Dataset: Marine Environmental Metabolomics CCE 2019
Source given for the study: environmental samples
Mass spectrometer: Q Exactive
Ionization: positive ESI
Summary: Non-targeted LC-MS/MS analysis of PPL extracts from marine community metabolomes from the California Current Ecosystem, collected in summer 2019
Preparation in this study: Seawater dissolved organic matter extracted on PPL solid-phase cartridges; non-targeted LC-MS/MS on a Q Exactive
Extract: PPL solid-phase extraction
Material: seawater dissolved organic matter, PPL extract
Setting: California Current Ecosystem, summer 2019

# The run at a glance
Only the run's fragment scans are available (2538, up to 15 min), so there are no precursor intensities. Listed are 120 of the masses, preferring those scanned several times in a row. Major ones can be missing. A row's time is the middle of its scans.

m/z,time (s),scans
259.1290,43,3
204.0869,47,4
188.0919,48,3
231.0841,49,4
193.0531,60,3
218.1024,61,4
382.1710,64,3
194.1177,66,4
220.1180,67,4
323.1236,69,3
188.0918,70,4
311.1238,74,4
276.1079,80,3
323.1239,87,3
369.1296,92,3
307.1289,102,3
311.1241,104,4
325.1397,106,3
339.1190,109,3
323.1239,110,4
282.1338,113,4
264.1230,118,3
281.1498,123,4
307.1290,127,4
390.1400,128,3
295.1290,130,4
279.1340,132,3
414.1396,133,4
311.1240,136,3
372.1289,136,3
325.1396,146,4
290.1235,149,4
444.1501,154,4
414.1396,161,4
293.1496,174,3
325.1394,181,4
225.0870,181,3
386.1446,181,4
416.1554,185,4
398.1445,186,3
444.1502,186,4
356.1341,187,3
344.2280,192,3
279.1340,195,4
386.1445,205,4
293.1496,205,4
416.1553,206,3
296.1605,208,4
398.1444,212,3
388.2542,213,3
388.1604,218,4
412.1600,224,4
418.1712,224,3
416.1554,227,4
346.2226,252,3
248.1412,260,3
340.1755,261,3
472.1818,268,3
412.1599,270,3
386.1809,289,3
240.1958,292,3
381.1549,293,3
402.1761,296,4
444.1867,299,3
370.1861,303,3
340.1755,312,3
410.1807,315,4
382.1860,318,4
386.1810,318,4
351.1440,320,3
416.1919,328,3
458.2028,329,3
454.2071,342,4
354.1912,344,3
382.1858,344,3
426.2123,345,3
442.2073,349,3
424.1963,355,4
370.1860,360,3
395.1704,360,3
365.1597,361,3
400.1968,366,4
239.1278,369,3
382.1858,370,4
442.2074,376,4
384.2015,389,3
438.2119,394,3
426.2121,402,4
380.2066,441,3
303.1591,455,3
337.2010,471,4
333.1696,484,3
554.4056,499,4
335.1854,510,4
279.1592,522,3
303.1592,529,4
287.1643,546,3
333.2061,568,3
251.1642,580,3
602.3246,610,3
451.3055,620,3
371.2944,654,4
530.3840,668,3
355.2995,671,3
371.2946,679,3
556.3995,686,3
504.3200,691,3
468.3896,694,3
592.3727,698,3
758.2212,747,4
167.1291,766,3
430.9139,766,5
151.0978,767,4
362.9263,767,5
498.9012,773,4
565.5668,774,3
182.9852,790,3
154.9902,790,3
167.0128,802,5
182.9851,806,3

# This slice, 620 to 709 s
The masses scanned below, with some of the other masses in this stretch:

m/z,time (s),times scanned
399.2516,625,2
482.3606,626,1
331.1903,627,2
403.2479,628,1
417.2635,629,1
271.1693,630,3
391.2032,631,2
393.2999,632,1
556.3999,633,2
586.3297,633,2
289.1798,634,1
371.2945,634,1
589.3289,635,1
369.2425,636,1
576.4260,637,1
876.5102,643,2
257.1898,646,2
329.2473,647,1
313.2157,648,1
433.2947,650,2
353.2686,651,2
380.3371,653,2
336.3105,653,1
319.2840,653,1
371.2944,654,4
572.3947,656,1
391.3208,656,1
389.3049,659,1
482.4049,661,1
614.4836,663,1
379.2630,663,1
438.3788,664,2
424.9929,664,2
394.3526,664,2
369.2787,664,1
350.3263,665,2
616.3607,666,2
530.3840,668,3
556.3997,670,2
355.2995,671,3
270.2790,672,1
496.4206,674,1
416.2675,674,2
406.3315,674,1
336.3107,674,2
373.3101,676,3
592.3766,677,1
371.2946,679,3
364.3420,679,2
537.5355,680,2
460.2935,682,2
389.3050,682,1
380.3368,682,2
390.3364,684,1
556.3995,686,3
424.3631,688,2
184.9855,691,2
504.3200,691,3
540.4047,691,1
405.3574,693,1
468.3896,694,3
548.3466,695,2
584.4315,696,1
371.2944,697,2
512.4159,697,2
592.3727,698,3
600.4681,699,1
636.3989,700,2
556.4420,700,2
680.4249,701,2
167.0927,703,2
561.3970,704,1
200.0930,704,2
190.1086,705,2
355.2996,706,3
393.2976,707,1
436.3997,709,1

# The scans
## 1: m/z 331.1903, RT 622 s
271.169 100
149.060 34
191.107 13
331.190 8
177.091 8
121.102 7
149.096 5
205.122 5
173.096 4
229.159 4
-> C20H27O4+; most likely C20H26O4 as [M+H]+. No structure assigned. Estimated probability 0.82.
Assigned peaks: m/z 331.190 C20H27O4+ (precursor); m/z 271.169 C18H23O2+ (loss of C2H4O2); m/z 229.159 C16H21O+; m/z 205.122 C13H17O2+; m/z 191.107 C12H15O2+; m/z 177.091 C11H13O2+; m/z 173.096 C12H13O+; m/z 149.096 C10H13O+; m/z 149.060 C9H9O2+

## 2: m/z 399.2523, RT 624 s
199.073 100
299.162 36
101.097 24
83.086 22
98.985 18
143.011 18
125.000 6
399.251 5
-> C18H39O7P, seen as [M+H]+; assigned to Tri(butoxyethyl)phosphate, CCCCOCCOP(=O)(OCCOCCCC)OCCOCCCC. Estimated probability 0.90. Class: Organic phosphoric acids and derivatives.
Assigned peaks: m/z 399.251 C18H40O7P+ (precursor); m/z 299.162 C12H28O6P+ from *OP(=O)(OCCOCCCC)OCCOCCCC; m/z 199.073 C6H16O5P+; m/z 143.011 C2H8O5P+; m/z 125.000 C2H6O4P+; m/z 101.097 C6H13O+ from *CCOCCCC; m/z 98.985 H4O4P+; m/z 83.086 C6H11+
Candidates for C18H39O7P [M+H]+, with the chance of each: Tri(butoxyethyl)phosphate, CCCCOCCOP(=O)(OCCOCCCC)OCCOCCCC (0.90); none of these (0.10)

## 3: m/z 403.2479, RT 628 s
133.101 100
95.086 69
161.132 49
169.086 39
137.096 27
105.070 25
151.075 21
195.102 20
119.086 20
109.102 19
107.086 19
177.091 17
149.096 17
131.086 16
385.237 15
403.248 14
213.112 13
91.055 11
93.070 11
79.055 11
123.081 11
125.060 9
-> Composition C24H35O5+; not identified further. Estimated probability 1.00.
Assigned peaks: m/z 403.248 C24H35O5+ (precursor); m/z 385.237 C24H33O4+ (loss of H2O); m/z 195.102 C11H15O3+; m/z 177.091 C11H13O2+; m/z 169.086 C9H13O3+; m/z 161.132 C12H17+; m/z 151.075 C9H11O2+; m/z 149.096 C10H13O+; m/z 137.096 C9H13O+; m/z 131.086 C10H11+; m/z 125.060 C7H9O2+; m/z 123.081 C8H11O+; m/z 119.086 C9H11+; m/z 109.102 C8H13+; m/z 107.086 C8H11+; m/z 105.070 C8H9+; m/z 95.086 C7H11+; m/z 93.070 C7H9+; m/z 91.055 C7H7+; m/z 79.055 C6H7+

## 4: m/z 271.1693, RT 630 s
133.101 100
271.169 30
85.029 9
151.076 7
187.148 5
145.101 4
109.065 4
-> Composition C18H23O2+; not identified further. Estimated probability 1.00.
Assigned peaks: m/z 271.169 C18H23O2+ (precursor); m/z 187.148 C14H19+ (loss of C4H4O2); m/z 151.076 C9H11O2+; m/z 109.065 C7H9O+; m/z 85.029 C4H5O2+

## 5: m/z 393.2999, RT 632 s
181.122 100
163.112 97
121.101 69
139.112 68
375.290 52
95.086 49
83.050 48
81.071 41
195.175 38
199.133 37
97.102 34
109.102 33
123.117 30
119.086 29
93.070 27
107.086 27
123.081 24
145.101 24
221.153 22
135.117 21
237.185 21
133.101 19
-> Composition C24H41O4+; not identified further. Estimated probability 1.00.
Assigned peaks: m/z 375.290 C24H39O3+ (loss of H2O); m/z 237.185 C15H25O2+; m/z 221.153 C14H21O2+; m/z 199.133 C11H19O3+; m/z 195.175 C13H23O+; m/z 181.122 C11H17O2+; m/z 163.112 C11H15O+; m/z 139.112 C9H15O+; m/z 135.117 C10H15+; m/z 123.117 C9H15+; m/z 123.081 C8H11O+; m/z 119.086 C9H11+; m/z 109.102 C8H13+; m/z 107.086 C8H11+; m/z 97.102 C7H13+; m/z 95.086 C7H11+; m/z 93.070 C7H9+; m/z 83.050 C5H7O+; m/z 81.071 C6H9+

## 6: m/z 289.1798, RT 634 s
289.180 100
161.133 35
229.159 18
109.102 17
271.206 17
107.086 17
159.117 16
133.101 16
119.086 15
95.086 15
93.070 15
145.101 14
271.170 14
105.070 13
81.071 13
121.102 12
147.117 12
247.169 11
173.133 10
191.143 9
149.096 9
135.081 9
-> Composition C18H25O3+; not identified further. Estimated probability 1.00.
Assigned peaks: m/z 289.180 C18H25O3+ (precursor); m/z 271.170 C18H23O2+ (loss of H2O); m/z 247.169 C16H23O2+ (loss of C2H2O); m/z 229.159 C16H21O+ (loss of C2H4O2); m/z 191.143 C13H19O+ (loss of C5H6O2); m/z 173.133 C13H17+; m/z 161.133 C12H17+; m/z 159.117 C12H15+; m/z 149.096 C10H13O+; m/z 147.117 C11H15+; m/z 135.081 C9H11O+; m/z 119.086 C9H11+; m/z 109.102 C8H13+; m/z 107.086 C8H11+; m/z 105.070 C8H9+; m/z 95.086 C7H11+; m/z 93.070 C7H9+; m/z 81.071 C6H9+

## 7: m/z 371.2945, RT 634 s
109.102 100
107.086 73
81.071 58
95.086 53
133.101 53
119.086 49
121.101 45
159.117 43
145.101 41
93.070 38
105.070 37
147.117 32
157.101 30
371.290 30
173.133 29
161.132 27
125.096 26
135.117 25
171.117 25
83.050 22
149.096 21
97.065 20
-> Composition C25H39O2+; not identified further. Estimated probability 1.00.
Assigned peaks: m/z 173.133 C13H17+; m/z 171.117 C13H15+; m/z 161.132 C12H17+; m/z 159.117 C12H15+; m/z 149.096 C10H13O+; m/z 147.117 C11H15+; m/z 135.117 C10H15+; m/z 125.096 C8H13O+; m/z 119.086 C9H11+; m/z 109.102 C8H13+; m/z 107.086 C8H11+; m/z 105.070 C8H9+; m/z 97.065 C6H9O+; m/z 95.086 C7H11+; m/z 93.070 C7H9+; m/z 83.050 C5H7O+; m/z 81.071 C6H9+

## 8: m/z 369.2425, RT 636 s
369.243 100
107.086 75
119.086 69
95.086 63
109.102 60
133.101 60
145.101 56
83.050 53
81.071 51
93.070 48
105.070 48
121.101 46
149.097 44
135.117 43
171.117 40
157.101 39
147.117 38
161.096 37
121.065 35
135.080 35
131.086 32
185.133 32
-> Composition C24H33O3+; not identified further. Estimated probability 0.99.
Assigned peaks: m/z 369.243 C24H33O3+ (precursor); m/z 185.133 C14H17+; m/z 171.117 C13H15+; m/z 161.096 C11H13O+; m/z 149.097 C10H13O+; m/z 147.117 C11H15+; m/z 135.117 C10H15+; m/z 135.080 C9H11O+; m/z 131.086 C10H11+; m/z 121.065 C8H9O+; m/z 119.086 C9H11+; m/z 109.102 C8H13+; m/z 107.086 C8H11+; m/z 105.070 C8H9+; m/z 95.086 C7H11+; m/z 93.070 C7H9+; m/z 83.050 C5H7O+; m/z 81.071 C6H9+
Candidates, with the chance of each: Atranone D, CC1=CC2C(=C(C)CCC3(C)C(=O)C=C(C(C)C)C3CC1)OC(=O)C2C(C)O as [M+H-H2O]+ (0.10); CC(C=O)=CC=CC(C)=C1C(=O)CC2C1(C)CCC1C(C)C(=O)CCC12C as [M+H]+ (in silico) (0.08); none of these (0.82)

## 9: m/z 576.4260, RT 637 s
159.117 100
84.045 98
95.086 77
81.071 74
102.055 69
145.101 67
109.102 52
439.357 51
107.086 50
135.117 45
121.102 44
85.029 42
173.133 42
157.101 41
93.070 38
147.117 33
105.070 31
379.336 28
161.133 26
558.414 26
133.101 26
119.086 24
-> Composition C34H58NO6+; not identified further. Estimated probability 0.99.
Assigned peaks: m/z 439.357 C30H47O2+; m/z 379.336 C28H43+; m/z 173.133 C13H17+; m/z 161.133 C12H17+; m/z 159.117 C12H15+; m/z 147.117 C11H15+; m/z 135.117 C10H15+; m/z 119.086 C9H11+; m/z 109.102 C8H13+; m/z 107.086 C8H11+; m/z 105.070 C8H9+; m/z 102.055 C4H8NO2+; m/z 95.086 C7H11+; m/z 93.070 C7H9+; m/z 85.029 C4H5O2+; m/z 84.045 C4H6NO+; m/z 81.071 C6H9+

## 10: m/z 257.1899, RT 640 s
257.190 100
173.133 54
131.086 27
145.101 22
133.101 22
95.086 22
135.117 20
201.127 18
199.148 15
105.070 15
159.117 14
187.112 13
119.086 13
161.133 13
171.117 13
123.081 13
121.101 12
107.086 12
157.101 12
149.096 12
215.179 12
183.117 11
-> Composition C18H25O+; not identified further. Estimated probability 1.00.
Assigned peaks: m/z 257.190 C18H25O+ (precursor); m/z 215.179 C16H23+ (loss of C2H2O); m/z 201.127 C14H17O+ (loss of C4H8); m/z 199.148 C15H19+ (loss of C3H6O); m/z 187.112 C13H15O+ (loss of C5H10); m/z 183.117 C14H15+ (loss of C4H10O); m/z 173.133 C13H17+ (loss of C5H8O); m/z 171.117 C13H15+ (loss of C5H10O); m/z 161.133 C12H17+ (loss of C6H8O); m/z 159.117 C12H15+ (loss of C6H10O); m/z 149.096 C10H13O+; m/z 135.117 C10H15+; m/z 131.086 C10H11+; m/z 123.081 C8H11O+; m/z 119.086 C9H11+; m/z 107.086 C8H11+; m/z 105.070 C8H9+; m/z 95.086 C7H11+

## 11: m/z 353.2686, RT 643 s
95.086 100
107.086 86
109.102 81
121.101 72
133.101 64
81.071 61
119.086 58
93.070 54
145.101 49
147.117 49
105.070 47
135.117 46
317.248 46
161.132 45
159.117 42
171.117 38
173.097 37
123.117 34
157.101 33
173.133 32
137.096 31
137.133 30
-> Level 3: related to the [M+H]+ ion of Ciprostene, CCCCCC(O)C=CC1C(O)CC2(C)CC(=CCCCC(=O)O)CC12, with -C (-12.0000 Da). Formula C21H36O4, [M+H]+. Treat the relationship as a lead only.
Assigned peaks: m/z 317.248 C21H33O2+ (loss of 2 H2O); m/z 173.133 C13H17+; m/z 171.117 C13H15+; m/z 161.132 C12H17+; m/z 159.117 C12H15+; m/z 147.117 C11H15+; m/z 135.117 C10H15+; m/z 123.117 C9H15+; m/z 119.086 C9H11+; m/z 109.102 C8H13+; m/z 107.086 C8H11+; m/z 105.070 C8H9+; m/z 95.086 C7H11+; m/z 93.070 C7H9+; m/z 81.071 C6H9+

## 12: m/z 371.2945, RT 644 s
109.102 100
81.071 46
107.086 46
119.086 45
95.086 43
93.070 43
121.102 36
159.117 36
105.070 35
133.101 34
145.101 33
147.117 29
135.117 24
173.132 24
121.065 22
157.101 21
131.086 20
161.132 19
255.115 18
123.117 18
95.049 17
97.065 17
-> Composition C25H39O2+; not identified further. Estimated probability 1.00.
Assigned peaks: m/z 173.132 C13H17+; m/z 161.132 C12H17+; m/z 159.117 C12H15+; m/z 147.117 C11H15+; m/z 135.117 C10H15+; m/z 131.086 C10H11+; m/z 123.117 C9H15+; m/z 121.065 C8H9O+; m/z 119.086 C9H11+; m/z 109.102 C8H13+; m/z 107.086 C8H11+; m/z 105.070 C8H9+; m/z 97.065 C6H9O+; m/z 95.086 C7H11+; m/z 95.049 C6H7O+; m/z 93.070 C7H9+; m/z 81.071 C6H9+

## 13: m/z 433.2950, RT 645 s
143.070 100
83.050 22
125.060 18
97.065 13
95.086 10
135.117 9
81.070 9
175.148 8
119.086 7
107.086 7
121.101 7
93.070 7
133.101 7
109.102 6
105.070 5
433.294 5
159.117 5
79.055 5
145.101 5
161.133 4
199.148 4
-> Composition C26H41O5+; not identified further. Estimated probability 1.00.
Assigned peaks: m/z 433.294 C26H41O5+ (precursor); m/z 199.148 C15H19+; m/z 175.148 C13H19+; m/z 161.133 C12H17+; m/z 159.117 C12H15+; m/z 143.070 C7H11O3+; m/z 135.117 C10H15+; m/z 125.060 C7H9O2+; m/z 119.086 C9H11+; m/z 109.102 C8H13+; m/z 107.086 C8H11+; m/z 105.070 C8H9+; m/z 97.065 C6H9O+; m/z 95.086 C7H11+; m/z 93.070 C7H9+; m/z 83.050 C5H7O+; m/z 81.070 C6H9+; m/z 79.055 C6H7+

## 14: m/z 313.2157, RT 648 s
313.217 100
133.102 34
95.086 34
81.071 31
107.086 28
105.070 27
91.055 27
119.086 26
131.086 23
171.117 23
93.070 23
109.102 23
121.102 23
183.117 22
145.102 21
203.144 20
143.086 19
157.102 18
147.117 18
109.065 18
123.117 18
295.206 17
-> Composition C21H29O2+; not identified further. Estimated probability 1.00.
Assigned peaks: m/z 313.217 C21H29O2+ (precursor); m/z 295.206 C21H27O+ (loss of H2O); m/z 203.144 C14H19O+; m/z 183.117 C14H15+; m/z 171.117 C13H15+; m/z 147.117 C11H15+; m/z 143.086 C11H11+; m/z 131.086 C10H11+; m/z 123.117 C9H15+; m/z 119.086 C9H11+; m/z 109.102 C8H13+; m/z 109.065 C7H9O+; m/z 107.086 C8H11+; m/z 105.070 C8H9+; m/z 95.086 C7H11+; m/z 93.070 C7H9+; m/z 91.055 C7H7+; m/z 81.071 C6H9+
Candidates, with the chance of each: dydrogesterone, CC(=O)C1CCC2C3C=CC4=CC(=O)CCC4(C)C3CCC12C as [M+H]+ (0.15); COC1CCC(C)(C)C(C=CC(C)=CC=CC(C)=CC(=O)O)=C1C as [M+H-H2O]+ (0.03); none of these (0.82)

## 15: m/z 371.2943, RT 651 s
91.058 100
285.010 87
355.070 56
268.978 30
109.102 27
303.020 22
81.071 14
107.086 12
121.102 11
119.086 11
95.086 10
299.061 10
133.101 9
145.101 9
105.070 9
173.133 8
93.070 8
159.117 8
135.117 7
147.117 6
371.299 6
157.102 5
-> C25H39O2+; most likely C25H38O2 as [M+H]+. No structure assigned. Some main peaks are unassigned, so the spectrum may be mixed.

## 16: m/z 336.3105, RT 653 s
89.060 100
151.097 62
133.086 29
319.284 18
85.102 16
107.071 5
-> [M+NH4]+ of C18H38O4; probably Triethylene Glycol Monododecyl Ether, CCCCCCCCCCCCOCCOCCOCCO or a near isomer. Estimated probability 0.72. Class: Organooxygen compounds.
Assigned peaks: m/z 319.284 C18H39O4+ (loss of NH3); m/z 151.097 C6H15O4+; m/z 107.071 C4H11O3+; m/z 85.102 C6H13+

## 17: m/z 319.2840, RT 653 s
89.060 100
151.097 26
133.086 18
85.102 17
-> Appears at about the same time as scan 16, and together they fit one molecule, C18H38O4, as [M+NH4]+ there and [M+H]+ here. C18H38O4, [M+H]+: Triethylene Glycol Monododecyl Ether or an isomer (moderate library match). CCCCCCCCCCCCOCCOCCOCCO Chain isomers are possible.
Assigned peaks: m/z 151.097 C6H15O4+; m/z 85.102 C6H13+

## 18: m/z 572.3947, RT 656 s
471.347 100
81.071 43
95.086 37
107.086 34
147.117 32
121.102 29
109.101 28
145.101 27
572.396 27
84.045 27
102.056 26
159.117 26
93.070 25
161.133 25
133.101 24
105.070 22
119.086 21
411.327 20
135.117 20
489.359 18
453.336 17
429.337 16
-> Composition C34H54NO6+; not identified further. Estimated probability 0.97.
Assigned peaks: m/z 572.396 C34H54NO6+ (precursor); m/z 489.359 C30H49O5+ (loss of C4H5NO); m/z 471.347 C30H47O4+; m/z 453.336 C30H45O3+; m/z 429.337 C28H45O3+; m/z 411.327 C28H43O2+; m/z 161.133 C12H17+; m/z 159.117 C12H15+; m/z 147.117 C11H15+; m/z 135.117 C10H15+; m/z 119.086 C9H11+; m/z 109.101 C8H13+; m/z 107.086 C8H11+; m/z 105.070 C8H9+; m/z 102.056 C4H8NO2+; m/z 95.086 C7H11+; m/z 93.070 C7H9+; m/z 84.045 C4H6NO+; m/z 81.071 C6H9+

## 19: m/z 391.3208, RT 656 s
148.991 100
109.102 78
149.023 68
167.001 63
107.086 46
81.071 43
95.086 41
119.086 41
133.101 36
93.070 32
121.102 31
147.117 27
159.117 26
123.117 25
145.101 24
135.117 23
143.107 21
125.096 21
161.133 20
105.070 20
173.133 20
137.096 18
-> C25H43O3+; most likely C25H42O3 as [M+H]+. No structure assigned. Estimated probability 0.81. Class: Prenol lipids.
Assigned peaks: m/z 173.133 C13H17+; m/z 161.133 C12H17+; m/z 159.117 C12H15+; m/z 147.117 C11H15+; m/z 143.107 C8H15O2+; m/z 137.096 C9H13O+; m/z 135.117 C10H15+; m/z 125.096 C8H13O+; m/z 123.117 C9H15+; m/z 119.086 C9H11+; m/z 109.102 C8H13+; m/z 107.086 C8H11+; m/z 105.070 C8H9+; m/z 95.086 C7H11+; m/z 93.070 C7H9+; m/z 81.071 C6H9+

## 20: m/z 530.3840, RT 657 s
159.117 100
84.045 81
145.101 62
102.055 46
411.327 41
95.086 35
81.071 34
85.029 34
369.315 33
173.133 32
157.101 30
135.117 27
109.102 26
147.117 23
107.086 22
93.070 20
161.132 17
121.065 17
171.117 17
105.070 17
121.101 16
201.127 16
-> Composition C32H52NO5+; not identified further. Estimated probability 1.00.
Assigned peaks: m/z 411.327 C28H43O2+; m/z 369.315 C26H41O+; m/z 201.127 C14H17O+; m/z 173.133 C13H17+; m/z 171.117 C13H15+; m/z 161.132 C12H17+; m/z 159.117 C12H15+; m/z 147.117 C11H15+; m/z 135.117 C10H15+; m/z 121.065 C8H9O+; m/z 109.102 C8H13+; m/z 107.086 C8H11+; m/z 105.070 C8H9+; m/z 102.055 C4H8NO2+; m/z 95.086 C7H11+; m/z 93.070 C7H9+; m/z 85.029 C4H5O2+; m/z 84.045 C4H6NO+; m/z 81.071 C6H9+

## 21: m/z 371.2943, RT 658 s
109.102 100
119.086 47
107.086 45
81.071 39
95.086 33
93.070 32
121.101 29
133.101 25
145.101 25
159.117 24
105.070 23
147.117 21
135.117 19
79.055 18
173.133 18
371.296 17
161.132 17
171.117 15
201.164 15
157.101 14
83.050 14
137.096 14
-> Composition C25H39O2+; not identified further. Estimated probability 1.00.
Assigned peaks: m/z 371.296 C25H39O2+ (precursor); m/z 201.164 C15H21+; m/z 173.133 C13H17+; m/z 171.117 C13H15+; m/z 161.132 C12H17+; m/z 159.117 C12H15+; m/z 147.117 C11H15+; m/z 137.096 C9H13O+; m/z 135.117 C10H15+; m/z 119.086 C9H11+; m/z 109.102 C8H13+; m/z 107.086 C8H11+; m/z 105.070 C8H9+; m/z 95.086 C7H11+; m/z 93.070 C7H9+; m/z 83.050 C5H7O+; m/z 81.071 C6H9+; m/z 79.055 C6H7+

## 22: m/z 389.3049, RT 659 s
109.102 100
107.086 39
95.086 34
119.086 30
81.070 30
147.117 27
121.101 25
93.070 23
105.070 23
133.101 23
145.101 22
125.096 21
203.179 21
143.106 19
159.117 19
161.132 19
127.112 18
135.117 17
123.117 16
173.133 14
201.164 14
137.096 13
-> Composition C25H41O3+; not identified further. Estimated probability 1.00.
Assigned peaks: m/z 203.179 C15H23+; m/z 201.164 C15H21+; m/z 173.133 C13H17+; m/z 161.132 C12H17+; m/z 159.117 C12H15+; m/z 147.117 C11H15+; m/z 143.106 C8H15O2+; m/z 137.096 C9H13O+; m/z 135.117 C10H15+; m/z 127.112 C8H15O+; m/z 125.096 C8H13O+; m/z 123.117 C9H15+; m/z 119.086 C9H11+; m/z 109.102 C8H13+; m/z 107.086 C8H11+; m/z 105.070 C8H9+; m/z 95.086 C7H11+; m/z 93.070 C7H9+; m/z 81.070 C6H9+

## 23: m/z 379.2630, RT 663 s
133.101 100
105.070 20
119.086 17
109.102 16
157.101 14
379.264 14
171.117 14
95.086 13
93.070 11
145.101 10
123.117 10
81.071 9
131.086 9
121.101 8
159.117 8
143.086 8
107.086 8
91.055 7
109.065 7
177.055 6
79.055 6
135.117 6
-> Ion formula probably C26H35O2+. Estimated probability 0.82.
Assigned peaks: m/z 379.264 C26H35O2+ (precursor); m/z 171.117 C13H15+; m/z 159.117 C12H15+; m/z 143.086 C11H11+; m/z 135.117 C10H15+; m/z 131.086 C10H11+; m/z 123.117 C9H15+; m/z 119.086 C9H11+; m/z 109.102 C8H13+; m/z 109.065 C7H9O+; m/z 107.086 C8H11+; m/z 105.070 C8H9+; m/z 95.086 C7H11+; m/z 93.070 C7H9+; m/z 91.055 C7H7+; m/z 81.071 C6H9+; m/z 79.055 C6H7+

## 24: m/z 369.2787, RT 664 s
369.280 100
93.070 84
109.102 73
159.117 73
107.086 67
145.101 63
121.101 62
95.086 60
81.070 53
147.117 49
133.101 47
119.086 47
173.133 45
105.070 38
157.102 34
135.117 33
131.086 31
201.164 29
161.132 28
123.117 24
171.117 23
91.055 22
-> Composition C25H37O2+; not identified further. Estimated probability 0.96.
Assigned peaks: m/z 369.280 C25H37O2+ (precursor); m/z 201.164 C15H21+; m/z 173.133 C13H17+; m/z 171.117 C13H15+; m/z 161.132 C12H17+; m/z 159.117 C12H15+; m/z 147.117 C11H15+; m/z 135.117 C10H15+; m/z 131.086 C10H11+; m/z 123.117 C9H15+; m/z 119.086 C9H11+; m/z 109.102 C8H13+; m/z 107.086 C8H11+; m/z 105.070 C8H9+; m/z 95.086 C7H11+; m/z 93.070 C7H9+; m/z 91.055 C7H7+; m/z 81.070 C6H9+

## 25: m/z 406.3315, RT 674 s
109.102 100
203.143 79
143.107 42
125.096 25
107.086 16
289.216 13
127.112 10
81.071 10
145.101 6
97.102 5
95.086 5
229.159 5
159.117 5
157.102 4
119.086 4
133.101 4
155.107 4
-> C25H44NO3+; most likely C25H40O3 as [M+NH4]+. No structure assigned. Estimated probability 0.86.
Assigned peaks: m/z 289.216 C19H29O2+; m/z 203.143 C14H19O+; m/z 159.117 C12H15+; m/z 155.107 C9H15O2+; m/z 143.107 C8H15O2+; m/z 127.112 C8H15O+; m/z 125.096 C8H13O+; m/z 119.086 C9H11+; m/z 109.102 C8H13+; m/z 107.086 C8H11+; m/z 97.102 C7H13+; m/z 95.086 C7H11+; m/z 81.071 C6H9+

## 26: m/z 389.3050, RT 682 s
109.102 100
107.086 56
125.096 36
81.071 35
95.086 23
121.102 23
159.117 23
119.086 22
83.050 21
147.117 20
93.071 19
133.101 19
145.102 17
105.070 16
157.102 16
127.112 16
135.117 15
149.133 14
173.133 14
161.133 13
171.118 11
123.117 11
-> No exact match. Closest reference: FA 20:5 ethyl ester ([M+H]+ 331.2632), shifted by +58.0419 (+C3H6O). That gives C25H40O3 ([M+H]+). The link is tentative.
Assigned peaks: m/z 173.133 C13H17+; m/z 171.118 C13H15+; m/z 161.133 C12H17+; m/z 159.117 C12H15+; m/z 149.133 C11H17+; m/z 147.117 C11H15+; m/z 135.117 C10H15+; m/z 127.112 C8H15O+; m/z 125.096 C8H13O+; m/z 123.117 C9H15+; m/z 119.086 C9H11+; m/z 109.102 C8H13+; m/z 107.086 C8H11+; m/z 105.070 C8H9+; m/z 95.086 C7H11+; m/z 93.071 C7H9+; m/z 81.071 C6H9+

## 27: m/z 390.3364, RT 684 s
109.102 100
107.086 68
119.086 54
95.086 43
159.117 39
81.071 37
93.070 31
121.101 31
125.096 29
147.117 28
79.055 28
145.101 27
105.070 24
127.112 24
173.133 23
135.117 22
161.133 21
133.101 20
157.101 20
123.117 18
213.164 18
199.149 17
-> Ion formula probably C25H44NO2+. Estimated probability 0.81.
Assigned peaks: m/z 213.164 C16H21+; m/z 199.149 C15H19+; m/z 173.133 C13H17+; m/z 161.133 C12H17+; m/z 159.117 C12H15+; m/z 147.117 C11H15+; m/z 135.117 C10H15+; m/z 127.112 C8H15O+; m/z 125.096 C8H13O+; m/z 123.117 C9H15+; m/z 119.086 C9H11+; m/z 109.102 C8H13+; m/z 107.086 C8H11+; m/z 105.070 C8H9+; m/z 95.086 C7H11+; m/z 93.070 C7H9+; m/z 81.071 C6H9+; m/z 79.055 C6H7+

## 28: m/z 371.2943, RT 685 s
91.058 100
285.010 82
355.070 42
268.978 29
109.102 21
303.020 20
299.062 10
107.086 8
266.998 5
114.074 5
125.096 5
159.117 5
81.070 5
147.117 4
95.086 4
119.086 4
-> Appears at about the same time as scan 25, and together they fit one molecule, C25H40O3, as [M+NH4]+ there and [M+H-H2O]+ here. That would make the ion C25H39O2+.

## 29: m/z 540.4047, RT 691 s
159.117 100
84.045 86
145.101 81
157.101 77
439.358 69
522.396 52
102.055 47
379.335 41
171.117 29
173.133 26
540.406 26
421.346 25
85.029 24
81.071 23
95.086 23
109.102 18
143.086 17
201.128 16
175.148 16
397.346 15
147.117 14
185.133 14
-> Ion formula probably C34H54NO4+. Estimated probability 0.85.
Assigned peaks: m/z 540.406 C34H54NO4+ (precursor); m/z 522.396 C34H52NO3+ (loss of H2O); m/z 439.358 C30H47O2+; m/z 201.128 C14H17O+; m/z 185.133 C14H17+; m/z 175.148 C13H19+; m/z 173.133 C13H17+; m/z 171.117 C13H15+; m/z 159.117 C12H15+; m/z 147.117 C11H15+; m/z 143.086 C11H11+; m/z 109.102 C8H13+; m/z 102.055 C4H8NO2+; m/z 95.086 C7H11+; m/z 85.029 C4H5O2+; m/z 84.045 C4H6NO+; m/z 81.071 C6H9+

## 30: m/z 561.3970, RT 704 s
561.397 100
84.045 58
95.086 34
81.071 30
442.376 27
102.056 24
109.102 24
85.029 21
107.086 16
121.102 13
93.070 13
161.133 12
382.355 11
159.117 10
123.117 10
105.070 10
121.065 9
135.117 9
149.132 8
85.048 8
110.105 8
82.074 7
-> Ion formula probably C28H58NaO9+. Another ion of the same compound would help confirm this. Estimated probability 0.53.
Assigned peaks: m/z 561.397 C28H58NaO9+ (precursor); m/z 161.133 C12H17+; m/z 159.117 C12H15+; m/z 149.132 C11H17+; m/z 135.117 C10H15+; m/z 123.117 C9H15+; m/z 121.065 C8H9O+; m/z 109.102 C8H13+; m/z 107.086 C8H11+; m/z 105.070 C8H9+; m/z 95.086 C7H11+; m/z 93.070 C7H9+; m/z 85.029 C4H5O2+; m/z 81.071 C6H9+

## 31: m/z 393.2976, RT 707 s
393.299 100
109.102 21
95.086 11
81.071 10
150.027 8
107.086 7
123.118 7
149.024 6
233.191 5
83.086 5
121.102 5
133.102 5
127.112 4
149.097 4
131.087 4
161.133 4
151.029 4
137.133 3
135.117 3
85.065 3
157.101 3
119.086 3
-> C22H42NaO4+; most likely C22H42O4 as [M+Na]+. No structure assigned. Estimated probability 0.92. Class: Fatty Acyls. Another ion of the same compound would help confirm this.
Assigned peaks: m/z 393.299 C22H42NaO4+ (precursor); m/z 161.133 C12H17+; m/z 137.133 C10H17+; m/z 135.117 C10H15+; m/z 131.087 C10H11+; m/z 127.112 C8H15O+; m/z 123.118 C9H15+; m/z 119.086 C9H11+; m/z 109.102 C8H13+; m/z 107.086 C8H11+; m/z 95.086 C7H11+; m/z 85.065 C5H9O+; m/z 83.086 C6H11+; m/z 81.071 C6H9+

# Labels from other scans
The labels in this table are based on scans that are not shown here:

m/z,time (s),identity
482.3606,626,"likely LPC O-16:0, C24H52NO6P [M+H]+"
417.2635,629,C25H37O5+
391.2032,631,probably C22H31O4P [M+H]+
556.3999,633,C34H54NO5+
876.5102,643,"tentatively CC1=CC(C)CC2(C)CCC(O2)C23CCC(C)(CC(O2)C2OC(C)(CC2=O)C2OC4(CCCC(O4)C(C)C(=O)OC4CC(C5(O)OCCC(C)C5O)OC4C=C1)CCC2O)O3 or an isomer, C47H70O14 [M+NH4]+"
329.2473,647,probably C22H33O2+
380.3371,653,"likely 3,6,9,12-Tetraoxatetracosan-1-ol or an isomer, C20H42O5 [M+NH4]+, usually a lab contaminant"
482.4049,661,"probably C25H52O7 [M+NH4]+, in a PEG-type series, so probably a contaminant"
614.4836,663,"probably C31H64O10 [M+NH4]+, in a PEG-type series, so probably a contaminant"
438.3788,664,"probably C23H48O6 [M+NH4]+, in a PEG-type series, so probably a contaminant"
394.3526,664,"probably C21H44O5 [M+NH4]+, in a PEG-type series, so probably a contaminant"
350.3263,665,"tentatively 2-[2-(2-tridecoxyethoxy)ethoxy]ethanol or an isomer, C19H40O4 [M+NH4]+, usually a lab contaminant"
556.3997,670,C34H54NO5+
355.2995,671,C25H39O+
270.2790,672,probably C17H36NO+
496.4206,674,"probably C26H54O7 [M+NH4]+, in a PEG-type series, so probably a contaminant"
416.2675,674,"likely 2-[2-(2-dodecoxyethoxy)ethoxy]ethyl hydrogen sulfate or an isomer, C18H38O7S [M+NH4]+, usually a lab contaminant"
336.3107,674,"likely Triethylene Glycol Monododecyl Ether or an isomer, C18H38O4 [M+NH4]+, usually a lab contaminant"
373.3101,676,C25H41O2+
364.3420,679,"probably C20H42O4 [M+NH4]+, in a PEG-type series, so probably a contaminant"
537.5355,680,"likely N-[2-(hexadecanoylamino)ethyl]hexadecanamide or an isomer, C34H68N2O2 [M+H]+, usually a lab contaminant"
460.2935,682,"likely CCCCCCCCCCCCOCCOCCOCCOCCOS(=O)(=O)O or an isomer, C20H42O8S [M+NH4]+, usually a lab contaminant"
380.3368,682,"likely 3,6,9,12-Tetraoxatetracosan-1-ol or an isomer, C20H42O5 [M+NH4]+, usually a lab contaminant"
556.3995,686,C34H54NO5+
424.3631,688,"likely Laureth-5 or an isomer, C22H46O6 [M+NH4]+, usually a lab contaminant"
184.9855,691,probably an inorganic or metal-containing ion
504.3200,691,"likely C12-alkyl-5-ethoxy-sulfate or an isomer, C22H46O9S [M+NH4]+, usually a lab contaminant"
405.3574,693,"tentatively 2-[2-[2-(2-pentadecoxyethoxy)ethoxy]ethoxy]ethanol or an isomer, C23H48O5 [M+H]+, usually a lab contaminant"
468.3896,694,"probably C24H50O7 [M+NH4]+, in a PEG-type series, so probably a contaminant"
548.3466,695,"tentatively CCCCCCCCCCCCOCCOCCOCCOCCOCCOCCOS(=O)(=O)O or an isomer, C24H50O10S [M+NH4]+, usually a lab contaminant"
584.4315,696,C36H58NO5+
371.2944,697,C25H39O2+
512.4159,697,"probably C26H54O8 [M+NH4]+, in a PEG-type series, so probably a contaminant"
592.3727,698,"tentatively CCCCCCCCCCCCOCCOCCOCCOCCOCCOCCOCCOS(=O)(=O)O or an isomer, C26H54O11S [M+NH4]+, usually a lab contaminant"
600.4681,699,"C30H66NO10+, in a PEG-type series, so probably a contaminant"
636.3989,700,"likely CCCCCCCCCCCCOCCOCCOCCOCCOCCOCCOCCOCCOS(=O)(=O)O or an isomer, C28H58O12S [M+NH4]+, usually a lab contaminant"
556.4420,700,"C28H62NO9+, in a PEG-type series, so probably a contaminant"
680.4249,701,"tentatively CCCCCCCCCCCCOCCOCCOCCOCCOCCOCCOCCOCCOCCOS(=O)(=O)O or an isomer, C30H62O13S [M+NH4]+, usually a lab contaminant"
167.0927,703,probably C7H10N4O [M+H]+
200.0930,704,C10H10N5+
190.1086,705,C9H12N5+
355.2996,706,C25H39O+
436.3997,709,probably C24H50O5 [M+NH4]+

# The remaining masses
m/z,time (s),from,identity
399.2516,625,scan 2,"Tri(butoxyethyl)phosphate, C18H39O7P [M+H]+, usually a lab contaminant"
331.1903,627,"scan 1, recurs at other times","probably C20H26O4 [M+H]+ (perhaps background, or a peak's tail)"
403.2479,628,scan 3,C24H35O5+
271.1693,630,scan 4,C18H23O2+
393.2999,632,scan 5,C24H41O4+
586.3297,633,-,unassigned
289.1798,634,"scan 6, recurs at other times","C18H25O3+ (perhaps background, or a peak's tail)"
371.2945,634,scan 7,C25H39O2+
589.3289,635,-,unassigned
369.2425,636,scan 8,C24H33O3+
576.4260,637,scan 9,C34H58NO6+
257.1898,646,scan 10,C18H25O+
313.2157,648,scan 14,C21H29O2+
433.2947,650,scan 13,C26H41O5+
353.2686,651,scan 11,probably C21H36O4 [M+H]+
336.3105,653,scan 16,"likely Triethylene Glycol Monododecyl Ether or an isomer, C18H38O4 [M+NH4]+, usually a lab contaminant"
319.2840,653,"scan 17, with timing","probably [M+H]+ of the molecule that gives 336.3105 (likely Triethylene Glycol Monododecyl Ether or an isomer), usually a lab contaminant"
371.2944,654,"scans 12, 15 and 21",probably C25H38O2 [M+H]+ (the spectrum may be mixed)
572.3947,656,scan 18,C34H54NO6+
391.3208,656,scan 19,probably C25H42O3 [M+H]+
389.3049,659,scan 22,C25H41O3+
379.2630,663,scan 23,tentatively C26H35O2+
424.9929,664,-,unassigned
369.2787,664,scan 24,C25H37O2+
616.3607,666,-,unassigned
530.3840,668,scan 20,C32H52NO5+
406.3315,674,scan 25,probably C25H40O3 [M+NH4]+
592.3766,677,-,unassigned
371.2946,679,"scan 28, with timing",probably [M+H-H2O]+ of the molecule that gives 389.3050 (C25H40O3)
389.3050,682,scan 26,probably C25H40O3 [M+H]+
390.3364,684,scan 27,tentatively C25H44NO2+
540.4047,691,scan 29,tentatively C34H54NO4+
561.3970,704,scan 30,tentatively C28H58NaO9+
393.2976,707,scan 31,probably C22H42O4 [M+Na]+

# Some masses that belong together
- At 653 s, 2 masses probably come from one molecule, likely Triethylene Glycol Monododecyl Ether or an isomer (C18H38O4), usually a lab contaminant: 336.3105 [M+NH4]+ and 319.2840 [M+H]+.
- At 682 s, 2 masses probably come from one molecule, C25H40O3: 389.3050 [M+H]+ and 371.2946 [M+H-H2O]+.